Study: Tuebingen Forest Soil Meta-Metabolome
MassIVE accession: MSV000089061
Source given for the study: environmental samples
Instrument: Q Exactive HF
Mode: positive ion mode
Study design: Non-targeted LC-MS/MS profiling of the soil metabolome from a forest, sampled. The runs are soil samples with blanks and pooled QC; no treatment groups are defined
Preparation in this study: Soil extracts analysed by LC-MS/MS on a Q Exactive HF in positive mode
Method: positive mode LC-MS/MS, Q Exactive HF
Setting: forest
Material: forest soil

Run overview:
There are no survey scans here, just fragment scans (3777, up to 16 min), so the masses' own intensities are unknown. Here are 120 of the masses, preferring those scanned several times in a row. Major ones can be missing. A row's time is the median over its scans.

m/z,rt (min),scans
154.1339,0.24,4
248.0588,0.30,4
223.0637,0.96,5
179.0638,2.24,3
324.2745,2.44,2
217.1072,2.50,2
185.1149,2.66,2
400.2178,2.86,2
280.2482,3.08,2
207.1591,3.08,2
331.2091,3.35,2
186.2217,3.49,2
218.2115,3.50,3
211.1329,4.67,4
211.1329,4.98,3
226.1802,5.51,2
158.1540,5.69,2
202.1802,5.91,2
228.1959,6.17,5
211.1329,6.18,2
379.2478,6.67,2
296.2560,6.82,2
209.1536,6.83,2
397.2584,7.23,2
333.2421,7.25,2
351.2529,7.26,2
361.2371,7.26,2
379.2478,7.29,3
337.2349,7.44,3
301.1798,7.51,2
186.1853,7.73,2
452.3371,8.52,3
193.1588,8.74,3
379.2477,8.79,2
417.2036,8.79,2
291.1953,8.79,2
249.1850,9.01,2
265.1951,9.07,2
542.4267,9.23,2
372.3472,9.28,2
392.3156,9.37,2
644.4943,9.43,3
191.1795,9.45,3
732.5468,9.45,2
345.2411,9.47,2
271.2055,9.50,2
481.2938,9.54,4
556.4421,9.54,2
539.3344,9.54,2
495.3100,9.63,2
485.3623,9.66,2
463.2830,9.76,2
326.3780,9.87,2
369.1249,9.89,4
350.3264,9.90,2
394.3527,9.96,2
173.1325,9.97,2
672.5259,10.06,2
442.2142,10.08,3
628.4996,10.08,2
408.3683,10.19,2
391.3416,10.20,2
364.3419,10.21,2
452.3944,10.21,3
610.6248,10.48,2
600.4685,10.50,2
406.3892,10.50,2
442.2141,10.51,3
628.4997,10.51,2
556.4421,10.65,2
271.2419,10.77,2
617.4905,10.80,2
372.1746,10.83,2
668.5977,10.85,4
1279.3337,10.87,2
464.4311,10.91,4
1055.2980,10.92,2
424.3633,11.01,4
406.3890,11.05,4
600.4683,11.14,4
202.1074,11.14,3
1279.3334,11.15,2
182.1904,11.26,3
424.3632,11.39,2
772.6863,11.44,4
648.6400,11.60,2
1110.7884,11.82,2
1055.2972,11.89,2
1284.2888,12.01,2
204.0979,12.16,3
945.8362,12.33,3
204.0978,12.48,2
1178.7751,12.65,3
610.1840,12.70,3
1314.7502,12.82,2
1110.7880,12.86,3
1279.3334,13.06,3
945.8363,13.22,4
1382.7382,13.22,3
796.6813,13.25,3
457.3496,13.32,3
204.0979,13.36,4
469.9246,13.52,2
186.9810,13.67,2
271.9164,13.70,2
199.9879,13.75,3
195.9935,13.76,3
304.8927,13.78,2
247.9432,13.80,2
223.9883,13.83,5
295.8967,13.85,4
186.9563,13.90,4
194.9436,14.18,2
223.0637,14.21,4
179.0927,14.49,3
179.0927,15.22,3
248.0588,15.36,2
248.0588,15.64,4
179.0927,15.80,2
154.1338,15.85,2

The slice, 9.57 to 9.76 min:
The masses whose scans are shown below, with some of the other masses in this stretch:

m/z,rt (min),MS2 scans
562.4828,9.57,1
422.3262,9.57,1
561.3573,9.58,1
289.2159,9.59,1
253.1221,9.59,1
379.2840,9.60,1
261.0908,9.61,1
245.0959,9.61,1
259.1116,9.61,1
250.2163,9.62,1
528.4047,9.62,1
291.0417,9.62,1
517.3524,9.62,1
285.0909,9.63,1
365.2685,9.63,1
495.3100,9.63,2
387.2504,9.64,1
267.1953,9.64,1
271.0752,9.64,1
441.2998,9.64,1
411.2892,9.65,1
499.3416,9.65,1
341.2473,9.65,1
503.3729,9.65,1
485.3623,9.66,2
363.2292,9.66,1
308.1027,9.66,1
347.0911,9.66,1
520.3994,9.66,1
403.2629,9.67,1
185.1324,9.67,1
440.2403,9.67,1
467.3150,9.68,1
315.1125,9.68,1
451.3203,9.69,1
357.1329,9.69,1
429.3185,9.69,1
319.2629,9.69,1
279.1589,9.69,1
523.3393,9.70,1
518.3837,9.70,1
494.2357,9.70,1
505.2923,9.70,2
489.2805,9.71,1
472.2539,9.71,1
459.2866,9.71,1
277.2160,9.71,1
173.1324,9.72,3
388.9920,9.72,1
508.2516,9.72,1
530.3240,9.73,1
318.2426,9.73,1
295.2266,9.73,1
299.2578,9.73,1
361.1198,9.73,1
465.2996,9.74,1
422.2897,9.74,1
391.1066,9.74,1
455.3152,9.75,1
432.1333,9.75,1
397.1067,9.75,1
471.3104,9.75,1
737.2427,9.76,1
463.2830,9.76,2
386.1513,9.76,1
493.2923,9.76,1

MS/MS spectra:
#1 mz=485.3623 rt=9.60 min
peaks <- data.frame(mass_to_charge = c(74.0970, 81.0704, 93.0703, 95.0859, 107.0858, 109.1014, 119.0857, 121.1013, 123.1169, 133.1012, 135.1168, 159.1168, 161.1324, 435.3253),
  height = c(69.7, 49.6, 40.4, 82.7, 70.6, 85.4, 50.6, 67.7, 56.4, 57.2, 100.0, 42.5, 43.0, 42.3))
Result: Composition C31H49O4+; not identified further. Class: Prenol lipids.

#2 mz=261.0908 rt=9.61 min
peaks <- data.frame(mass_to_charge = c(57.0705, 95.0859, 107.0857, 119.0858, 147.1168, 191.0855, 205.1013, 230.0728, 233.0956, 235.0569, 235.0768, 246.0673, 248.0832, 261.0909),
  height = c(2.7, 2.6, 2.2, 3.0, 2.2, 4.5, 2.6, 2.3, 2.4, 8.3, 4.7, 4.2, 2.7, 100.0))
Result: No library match. No confident formula. Losses from the precursor: CO to 233.0956. By mass alone: 119.0858 C9H11+, 107.0857 C8H11+, 95.0859 C7H11+.

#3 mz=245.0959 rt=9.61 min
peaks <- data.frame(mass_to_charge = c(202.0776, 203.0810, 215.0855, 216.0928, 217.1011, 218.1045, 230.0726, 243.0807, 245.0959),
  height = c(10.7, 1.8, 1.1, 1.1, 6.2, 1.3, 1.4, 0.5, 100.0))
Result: Assigned ions: 217.1011 C17H13+, 215.0855 C17H11+. Composition C18H13O+; not identified further.

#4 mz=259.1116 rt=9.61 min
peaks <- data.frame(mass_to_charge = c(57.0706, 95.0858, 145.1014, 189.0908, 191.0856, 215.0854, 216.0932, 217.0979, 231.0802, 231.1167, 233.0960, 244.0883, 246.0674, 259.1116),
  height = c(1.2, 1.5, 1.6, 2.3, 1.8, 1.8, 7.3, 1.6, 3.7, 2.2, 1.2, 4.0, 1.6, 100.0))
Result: Fragment formulas: 233.0960 C17H13O+, 231.1167 C18H15+, 231.0802 C17H11O+, 215.0854 C17H11+, 191.0856 C15H11+. Ion formula probably C19H15O+.

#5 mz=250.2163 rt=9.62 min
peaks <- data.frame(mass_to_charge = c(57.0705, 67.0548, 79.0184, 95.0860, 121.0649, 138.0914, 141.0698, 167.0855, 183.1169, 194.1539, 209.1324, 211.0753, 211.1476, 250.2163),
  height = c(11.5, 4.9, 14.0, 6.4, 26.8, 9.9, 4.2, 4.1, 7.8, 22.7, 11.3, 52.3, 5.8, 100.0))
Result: Assigned product ions: 194.1539 C12H20NO+, 121.0649 C8H9O+, 79.0184 C5H3O+. Ion formula probably C16H28NO+.

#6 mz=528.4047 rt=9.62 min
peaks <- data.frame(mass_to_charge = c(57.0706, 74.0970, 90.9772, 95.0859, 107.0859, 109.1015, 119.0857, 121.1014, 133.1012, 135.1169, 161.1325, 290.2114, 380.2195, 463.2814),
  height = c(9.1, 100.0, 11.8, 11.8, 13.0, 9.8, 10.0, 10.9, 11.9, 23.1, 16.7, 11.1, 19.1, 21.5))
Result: Fragments: 161.1325 C12H17+, 135.1169 C10H15+, 133.1012 C10H13+, 107.0859 C8H11+. Composition C33H54NO4+; not identified further.

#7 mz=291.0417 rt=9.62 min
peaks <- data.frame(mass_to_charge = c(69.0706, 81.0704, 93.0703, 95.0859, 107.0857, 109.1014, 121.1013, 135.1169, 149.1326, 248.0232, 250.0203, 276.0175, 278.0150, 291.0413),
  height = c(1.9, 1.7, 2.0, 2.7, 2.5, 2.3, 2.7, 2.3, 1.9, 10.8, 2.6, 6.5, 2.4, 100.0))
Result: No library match. No confident formula. By mass alone: 93.0703 C7H9+, 81.0704 C6H9+.

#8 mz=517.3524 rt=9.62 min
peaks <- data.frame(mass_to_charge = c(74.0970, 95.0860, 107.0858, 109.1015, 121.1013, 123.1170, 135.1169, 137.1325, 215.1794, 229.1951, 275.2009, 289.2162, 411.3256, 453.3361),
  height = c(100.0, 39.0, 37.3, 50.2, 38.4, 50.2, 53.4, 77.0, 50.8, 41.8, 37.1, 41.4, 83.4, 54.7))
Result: Fragments: 453.3361 C30H45O3+, 411.3256 C28H43O2+, 215.1794 C16H23+, 137.1325 C10H17+, 135.1169 C10H15+, 109.1015 C8H13+. C31H49O6+; most likely C31H48O6 as [M+H]+. No structure assigned.

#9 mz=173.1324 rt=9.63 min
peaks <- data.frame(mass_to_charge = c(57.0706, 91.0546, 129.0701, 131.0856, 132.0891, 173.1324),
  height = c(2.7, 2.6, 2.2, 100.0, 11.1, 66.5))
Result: Ion formula probably C13H17+.

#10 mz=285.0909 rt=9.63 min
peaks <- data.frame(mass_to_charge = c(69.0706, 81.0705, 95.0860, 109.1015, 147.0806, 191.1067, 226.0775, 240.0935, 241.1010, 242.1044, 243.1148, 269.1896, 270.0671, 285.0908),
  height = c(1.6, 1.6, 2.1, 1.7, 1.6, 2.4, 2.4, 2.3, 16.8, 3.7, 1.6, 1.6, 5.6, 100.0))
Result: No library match. Ranked ion formulas (unconfirmed): C12H17N2O4S+, score 0.49. Losses from the precursor: CO2 to 241.1010. By mass alone: 109.1015 C8H13+, 95.0860 C7H11+.

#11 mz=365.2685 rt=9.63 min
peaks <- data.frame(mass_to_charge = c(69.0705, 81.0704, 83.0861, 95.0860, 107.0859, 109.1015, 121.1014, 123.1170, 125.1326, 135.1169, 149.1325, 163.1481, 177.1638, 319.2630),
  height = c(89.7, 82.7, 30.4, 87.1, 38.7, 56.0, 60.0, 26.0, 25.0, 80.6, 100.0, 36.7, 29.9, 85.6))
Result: Assigned ions: 149.1325 C11H17+, 95.0860 C7H11+. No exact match. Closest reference: Imbricatolic Acid, C=C1CCC2C(C)(C(=O)O)CCCC2(C)C1CCC(C)CCO ([M+H]+ 323.2581), shifted by +42.0106 (+C2H2O). That gives C22H36O4 ([M+H]+). The scaffold is a hypothesis.

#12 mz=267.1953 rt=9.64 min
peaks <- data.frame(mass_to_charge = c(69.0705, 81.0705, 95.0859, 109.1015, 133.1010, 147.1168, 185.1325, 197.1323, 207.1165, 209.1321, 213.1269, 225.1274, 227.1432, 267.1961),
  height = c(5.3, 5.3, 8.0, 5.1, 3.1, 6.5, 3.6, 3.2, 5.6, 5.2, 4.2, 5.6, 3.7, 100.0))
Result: Fragment formulas: 147.1168 C11H15+, 95.0859 C7H11+, 81.0705 C6H9+, 69.0705 C5H9+. Composition C16H27O3+; not identified further.

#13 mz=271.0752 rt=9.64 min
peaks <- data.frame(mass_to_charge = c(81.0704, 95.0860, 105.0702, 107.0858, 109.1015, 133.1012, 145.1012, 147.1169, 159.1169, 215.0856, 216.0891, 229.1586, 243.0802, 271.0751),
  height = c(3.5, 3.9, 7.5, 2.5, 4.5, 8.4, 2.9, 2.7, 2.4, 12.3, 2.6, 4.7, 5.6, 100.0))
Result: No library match. Ranked ion formulas (unconfirmed): C11H15N2O4S+, score 0.16. Losses from the precursor: CO to 243.0802. By mass alone: 133.1012 C10H13+, 109.1015 C8H13+, 105.0702 C8H9+, 95.0860 C7H11+, 81.0704 C6H9+.

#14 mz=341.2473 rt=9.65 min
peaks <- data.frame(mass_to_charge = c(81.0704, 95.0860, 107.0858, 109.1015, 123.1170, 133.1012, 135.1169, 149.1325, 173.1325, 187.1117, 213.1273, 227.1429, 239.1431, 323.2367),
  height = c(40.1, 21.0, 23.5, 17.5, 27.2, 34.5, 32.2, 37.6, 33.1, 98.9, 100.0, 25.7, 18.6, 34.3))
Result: Fragment formulas: 323.2367 C23H31O+, 213.1273 C15H17O+, 187.1117 C13H15O+, 149.1325 C11H17+, 133.1012 C10H13+, 81.0704 C6H9+. Composition C23H33O2+; not identified further.

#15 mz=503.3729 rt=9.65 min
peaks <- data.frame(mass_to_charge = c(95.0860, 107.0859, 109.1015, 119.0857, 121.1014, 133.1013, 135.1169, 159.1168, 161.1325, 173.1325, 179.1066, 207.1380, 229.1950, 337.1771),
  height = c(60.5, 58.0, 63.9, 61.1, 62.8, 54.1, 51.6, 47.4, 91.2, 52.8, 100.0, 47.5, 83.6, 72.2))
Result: Fragment formulas: 229.1950 C17H25+, 179.1066 C11H15O2+, 161.1325 C12H17+, 121.1014 C9H13+, 119.0857 C9H11+, 109.1015 C8H13+. Composition C31H51O5+; not identified further.

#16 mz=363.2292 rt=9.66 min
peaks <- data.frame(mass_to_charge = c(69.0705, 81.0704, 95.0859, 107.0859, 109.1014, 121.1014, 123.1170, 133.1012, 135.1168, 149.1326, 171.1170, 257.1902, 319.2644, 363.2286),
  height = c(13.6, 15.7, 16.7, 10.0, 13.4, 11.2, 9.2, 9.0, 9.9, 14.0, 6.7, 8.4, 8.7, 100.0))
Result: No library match. Ranked ion formulas (unconfirmed): C18H36O5P+, score 0.51. Top candidate: [M+H]+ of C18H35O5P. If C18H36O5P+: fragment formulas: 149.1326 C11H17+, 95.0859 C7H11+, 81.0704 C6H9+.

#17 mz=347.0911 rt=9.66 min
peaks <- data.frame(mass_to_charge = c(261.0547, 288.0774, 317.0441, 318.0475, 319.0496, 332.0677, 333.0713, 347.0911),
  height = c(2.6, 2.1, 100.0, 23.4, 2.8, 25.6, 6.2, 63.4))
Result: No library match. Ranked ion formulas (unconfirmed): C13H19N2O7S+, score 0.27.

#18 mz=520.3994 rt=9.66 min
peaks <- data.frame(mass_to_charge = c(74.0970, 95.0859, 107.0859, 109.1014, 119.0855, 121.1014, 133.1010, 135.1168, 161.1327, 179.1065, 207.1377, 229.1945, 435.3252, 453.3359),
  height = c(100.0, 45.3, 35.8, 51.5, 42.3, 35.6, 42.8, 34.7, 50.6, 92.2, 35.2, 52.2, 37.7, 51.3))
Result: Fragment formulas: 179.1065 C11H15O2+, 161.1327 C12H17+, 109.1014 C8H13+, 95.0859 C7H11+. Composition C31H54NO5+; not identified further.

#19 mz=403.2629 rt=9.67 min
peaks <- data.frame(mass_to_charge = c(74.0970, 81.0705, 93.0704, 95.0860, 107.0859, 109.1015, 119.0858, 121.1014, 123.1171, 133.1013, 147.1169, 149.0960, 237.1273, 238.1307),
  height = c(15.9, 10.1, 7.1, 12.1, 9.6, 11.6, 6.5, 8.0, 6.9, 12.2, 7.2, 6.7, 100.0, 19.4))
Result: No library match. Ranked ion formulas (unconfirmed): C20H39N2O4S+, score 0.12. By mass alone: 133.1013 C10H13+, 109.1015 C8H13+, 95.0860 C7H11+, 81.0705 C6H9+, 74.0970 C4H12N+.

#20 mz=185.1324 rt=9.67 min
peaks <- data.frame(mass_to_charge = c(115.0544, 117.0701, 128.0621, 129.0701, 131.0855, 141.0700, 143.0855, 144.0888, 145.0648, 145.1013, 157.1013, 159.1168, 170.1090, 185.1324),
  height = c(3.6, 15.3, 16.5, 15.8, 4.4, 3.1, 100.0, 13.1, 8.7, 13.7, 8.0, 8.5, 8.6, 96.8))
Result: Composition C14H17+; not identified further.

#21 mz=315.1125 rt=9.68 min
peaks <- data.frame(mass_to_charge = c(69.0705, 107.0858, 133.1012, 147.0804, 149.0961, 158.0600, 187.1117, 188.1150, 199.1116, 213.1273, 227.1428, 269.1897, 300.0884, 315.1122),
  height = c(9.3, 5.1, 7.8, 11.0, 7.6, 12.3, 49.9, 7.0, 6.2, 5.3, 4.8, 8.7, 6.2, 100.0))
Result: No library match. No confident formula. By mass alone: 149.0961 C10H13O+, 147.0804 C10H11O+, 133.1012 C10H13+, 107.0858 C8H11+.

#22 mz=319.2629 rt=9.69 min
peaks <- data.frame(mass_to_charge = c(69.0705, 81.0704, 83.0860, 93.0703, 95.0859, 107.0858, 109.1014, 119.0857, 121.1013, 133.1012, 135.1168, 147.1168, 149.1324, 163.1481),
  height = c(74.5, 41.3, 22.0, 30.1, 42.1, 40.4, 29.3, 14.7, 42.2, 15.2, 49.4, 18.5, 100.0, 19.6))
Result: Fragment formulas: 149.1324 C11H17+, 69.0705 C5H9+. Composition C21H35O2+; not identified further.

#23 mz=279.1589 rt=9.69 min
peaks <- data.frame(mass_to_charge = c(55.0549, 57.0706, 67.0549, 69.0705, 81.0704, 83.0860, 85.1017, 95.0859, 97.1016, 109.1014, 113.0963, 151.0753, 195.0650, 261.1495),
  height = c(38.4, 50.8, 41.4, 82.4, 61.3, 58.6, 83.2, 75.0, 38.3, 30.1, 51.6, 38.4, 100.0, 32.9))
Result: Fragment formulas: 195.0650 C10H11O4+, 85.1017 C6H13+. Composition C16H23O4+; not identified further.

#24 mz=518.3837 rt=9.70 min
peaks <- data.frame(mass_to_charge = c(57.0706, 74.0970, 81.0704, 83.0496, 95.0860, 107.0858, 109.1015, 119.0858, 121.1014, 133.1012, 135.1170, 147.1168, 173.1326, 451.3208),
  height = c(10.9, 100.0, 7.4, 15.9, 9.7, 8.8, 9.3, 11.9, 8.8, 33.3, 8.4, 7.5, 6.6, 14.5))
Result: Peaks explained: 451.3208 C30H43O3+, 133.1012 C10H13+, 83.0496 C5H7O+, 74.0970 C4H12N+. Ion formula probably C31H52NO5+.

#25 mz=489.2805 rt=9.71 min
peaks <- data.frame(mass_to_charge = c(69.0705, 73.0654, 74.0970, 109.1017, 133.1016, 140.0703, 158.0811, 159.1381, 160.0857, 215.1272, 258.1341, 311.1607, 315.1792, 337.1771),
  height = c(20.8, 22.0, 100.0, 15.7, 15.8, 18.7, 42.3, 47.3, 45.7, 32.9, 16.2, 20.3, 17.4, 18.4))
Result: C23H41N2O9+; most likely C23H37NO9 as [M+NH4]+. No structure assigned. This scan alone may not settle the call.

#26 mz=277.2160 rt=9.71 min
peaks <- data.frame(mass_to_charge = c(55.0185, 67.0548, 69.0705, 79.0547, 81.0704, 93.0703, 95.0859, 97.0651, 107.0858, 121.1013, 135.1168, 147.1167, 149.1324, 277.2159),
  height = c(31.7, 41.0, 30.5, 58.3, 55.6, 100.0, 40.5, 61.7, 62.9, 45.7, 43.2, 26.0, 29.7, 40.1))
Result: Assigned ions: 107.0858 C8H11+, 93.0703 C7H9+. Composition C18H29O2+; not identified further.

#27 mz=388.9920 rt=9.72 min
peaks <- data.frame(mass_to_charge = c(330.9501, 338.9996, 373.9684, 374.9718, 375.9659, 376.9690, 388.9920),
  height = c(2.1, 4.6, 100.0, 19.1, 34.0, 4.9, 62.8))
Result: Likely inorganic or metal-containing ion.

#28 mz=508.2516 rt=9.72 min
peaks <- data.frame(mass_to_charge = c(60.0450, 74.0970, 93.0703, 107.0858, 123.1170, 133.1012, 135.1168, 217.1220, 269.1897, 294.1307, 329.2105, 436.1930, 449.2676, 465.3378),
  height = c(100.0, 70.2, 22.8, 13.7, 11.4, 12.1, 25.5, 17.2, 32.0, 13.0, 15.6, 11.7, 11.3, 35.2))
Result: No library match. No confident formula. By mass alone: 135.1168 C10H15+, 133.1012 C10H13+, 107.0858 C8H11+, 93.0703 C7H9+, 74.0970 C4H12N+.

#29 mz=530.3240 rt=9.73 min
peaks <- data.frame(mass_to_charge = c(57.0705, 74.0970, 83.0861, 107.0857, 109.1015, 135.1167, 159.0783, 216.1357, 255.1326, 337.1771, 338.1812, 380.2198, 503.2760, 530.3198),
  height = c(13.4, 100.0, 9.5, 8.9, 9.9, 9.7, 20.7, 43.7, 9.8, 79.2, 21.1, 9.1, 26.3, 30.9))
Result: Ion formula probably C32H45NNaO4+. Another ion of the same compound would help confirm this.

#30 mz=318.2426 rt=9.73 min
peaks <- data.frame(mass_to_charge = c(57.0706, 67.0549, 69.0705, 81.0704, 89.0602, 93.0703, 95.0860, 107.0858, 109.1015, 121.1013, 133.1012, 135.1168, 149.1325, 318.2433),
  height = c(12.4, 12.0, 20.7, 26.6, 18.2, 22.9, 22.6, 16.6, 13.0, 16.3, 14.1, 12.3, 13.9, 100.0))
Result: Assigned product ions: 95.0860 C7H11+, 93.0703 C7H9+, 81.0704 C6H9+, 69.0705 C5H9+. Composition C20H32NO2+; not identified further.

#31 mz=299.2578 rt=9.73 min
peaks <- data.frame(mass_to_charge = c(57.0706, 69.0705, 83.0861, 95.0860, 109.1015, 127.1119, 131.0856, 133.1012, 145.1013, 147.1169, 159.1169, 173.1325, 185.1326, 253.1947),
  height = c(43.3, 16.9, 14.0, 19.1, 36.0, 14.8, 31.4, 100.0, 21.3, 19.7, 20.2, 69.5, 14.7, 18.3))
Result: Fragments: 159.1169 C12H15+, 145.1013 C11H13+, 133.1012 C10H13+, 131.0856 C10H11+, 109.1015 C8H13+, 57.0706 C4H9+. C18H35O3+; most likely C18H34O3 as [M+H]+. No structure assigned.

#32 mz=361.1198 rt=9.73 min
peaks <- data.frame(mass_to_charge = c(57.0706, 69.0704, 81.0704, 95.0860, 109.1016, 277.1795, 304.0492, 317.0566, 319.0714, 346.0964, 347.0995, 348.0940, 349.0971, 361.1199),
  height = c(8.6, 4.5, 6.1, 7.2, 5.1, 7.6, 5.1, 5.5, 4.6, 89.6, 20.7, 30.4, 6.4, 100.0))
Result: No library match. No confident formula. By mass alone: 109.1016 C8H13+, 95.0860 C7H11+, 81.0704 C6H9+.

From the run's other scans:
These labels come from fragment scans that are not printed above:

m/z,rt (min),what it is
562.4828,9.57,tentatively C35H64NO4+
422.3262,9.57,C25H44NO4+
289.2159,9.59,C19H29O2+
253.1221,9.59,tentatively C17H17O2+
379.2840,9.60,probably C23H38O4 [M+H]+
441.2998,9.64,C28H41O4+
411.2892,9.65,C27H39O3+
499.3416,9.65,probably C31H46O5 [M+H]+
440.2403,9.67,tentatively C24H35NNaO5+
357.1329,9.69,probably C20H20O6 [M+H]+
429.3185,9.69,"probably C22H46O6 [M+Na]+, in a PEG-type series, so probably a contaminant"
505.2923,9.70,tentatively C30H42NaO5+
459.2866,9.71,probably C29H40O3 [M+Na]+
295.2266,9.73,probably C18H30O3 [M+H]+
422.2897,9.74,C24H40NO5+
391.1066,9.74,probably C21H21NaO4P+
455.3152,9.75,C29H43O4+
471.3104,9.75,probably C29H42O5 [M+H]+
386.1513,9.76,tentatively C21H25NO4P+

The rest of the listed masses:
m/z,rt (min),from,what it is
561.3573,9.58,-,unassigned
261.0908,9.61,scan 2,unassigned
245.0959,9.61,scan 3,C18H13O+
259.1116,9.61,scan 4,tentatively C19H15O+
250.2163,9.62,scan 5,tentatively C16H28NO+
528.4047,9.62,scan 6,C33H54NO4+
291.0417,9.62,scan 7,unassigned
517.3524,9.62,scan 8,probably C31H48O6 [M+H]+
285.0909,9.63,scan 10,unassigned
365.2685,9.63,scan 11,probably C22H36O4 [M+H]+
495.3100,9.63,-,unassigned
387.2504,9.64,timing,probably [M+Na]+ of the molecule that gives 365.2685 (C22H36O4)
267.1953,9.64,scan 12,C16H27O3+
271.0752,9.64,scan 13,unassigned
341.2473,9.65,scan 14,C23H33O2+
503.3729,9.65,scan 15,C31H51O5+
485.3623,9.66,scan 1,C31H49O4+
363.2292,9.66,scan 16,unassigned
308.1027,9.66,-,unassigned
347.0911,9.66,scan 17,unassigned
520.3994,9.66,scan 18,C31H54NO5+
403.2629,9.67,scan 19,unassigned
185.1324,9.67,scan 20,C14H17+
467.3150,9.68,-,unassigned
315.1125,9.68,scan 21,unassigned
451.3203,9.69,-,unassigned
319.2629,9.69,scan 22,C21H35O2+
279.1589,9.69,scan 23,C16H23O4+
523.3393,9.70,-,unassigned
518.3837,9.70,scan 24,tentatively C31H52NO5+
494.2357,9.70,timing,probably [M+Na]+ of the molecule that gives 489.2805 (C23H37NO9)
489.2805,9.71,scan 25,probably C23H37NO9 [M+NH4]+
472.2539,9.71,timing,probably [M+H]+ of the molecule that gives 489.2805 (C23H37NO9)
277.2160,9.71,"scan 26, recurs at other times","C18H29O2+ (perhaps background, or a peak's tail)"
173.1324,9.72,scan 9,tentatively C13H17+
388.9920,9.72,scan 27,probably an inorganic or metal-containing ion
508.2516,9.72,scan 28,unassigned
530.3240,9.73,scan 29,tentatively C32H45NNaO4+
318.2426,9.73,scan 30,C20H32NO2+
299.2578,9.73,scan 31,probably C18H34O3 [M+H]+
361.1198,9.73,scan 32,unassigned
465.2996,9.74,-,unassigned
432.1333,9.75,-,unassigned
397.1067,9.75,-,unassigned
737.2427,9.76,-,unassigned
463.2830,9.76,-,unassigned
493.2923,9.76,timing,probably [M+Na]+ of the molecule that gives 471.3104 (C29H42O5)

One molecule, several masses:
- At 9.63 min, 2 masses probably come from one molecule, C22H36O4: 365.2685 [M+H]+ and 387.2504 [M+Na]+.
- At 9.71 min, 3 masses probably come from one molecule, C23H37NO9: 489.2805 [M+NH4]+, 472.2539 [M+H]+ and 494.2357 [M+Na]+.
- At 9.75 min, 2 masses probably come from one molecule, C29H42O5: 471.3104 [M+H]+ and 493.2923 [M+Na]+.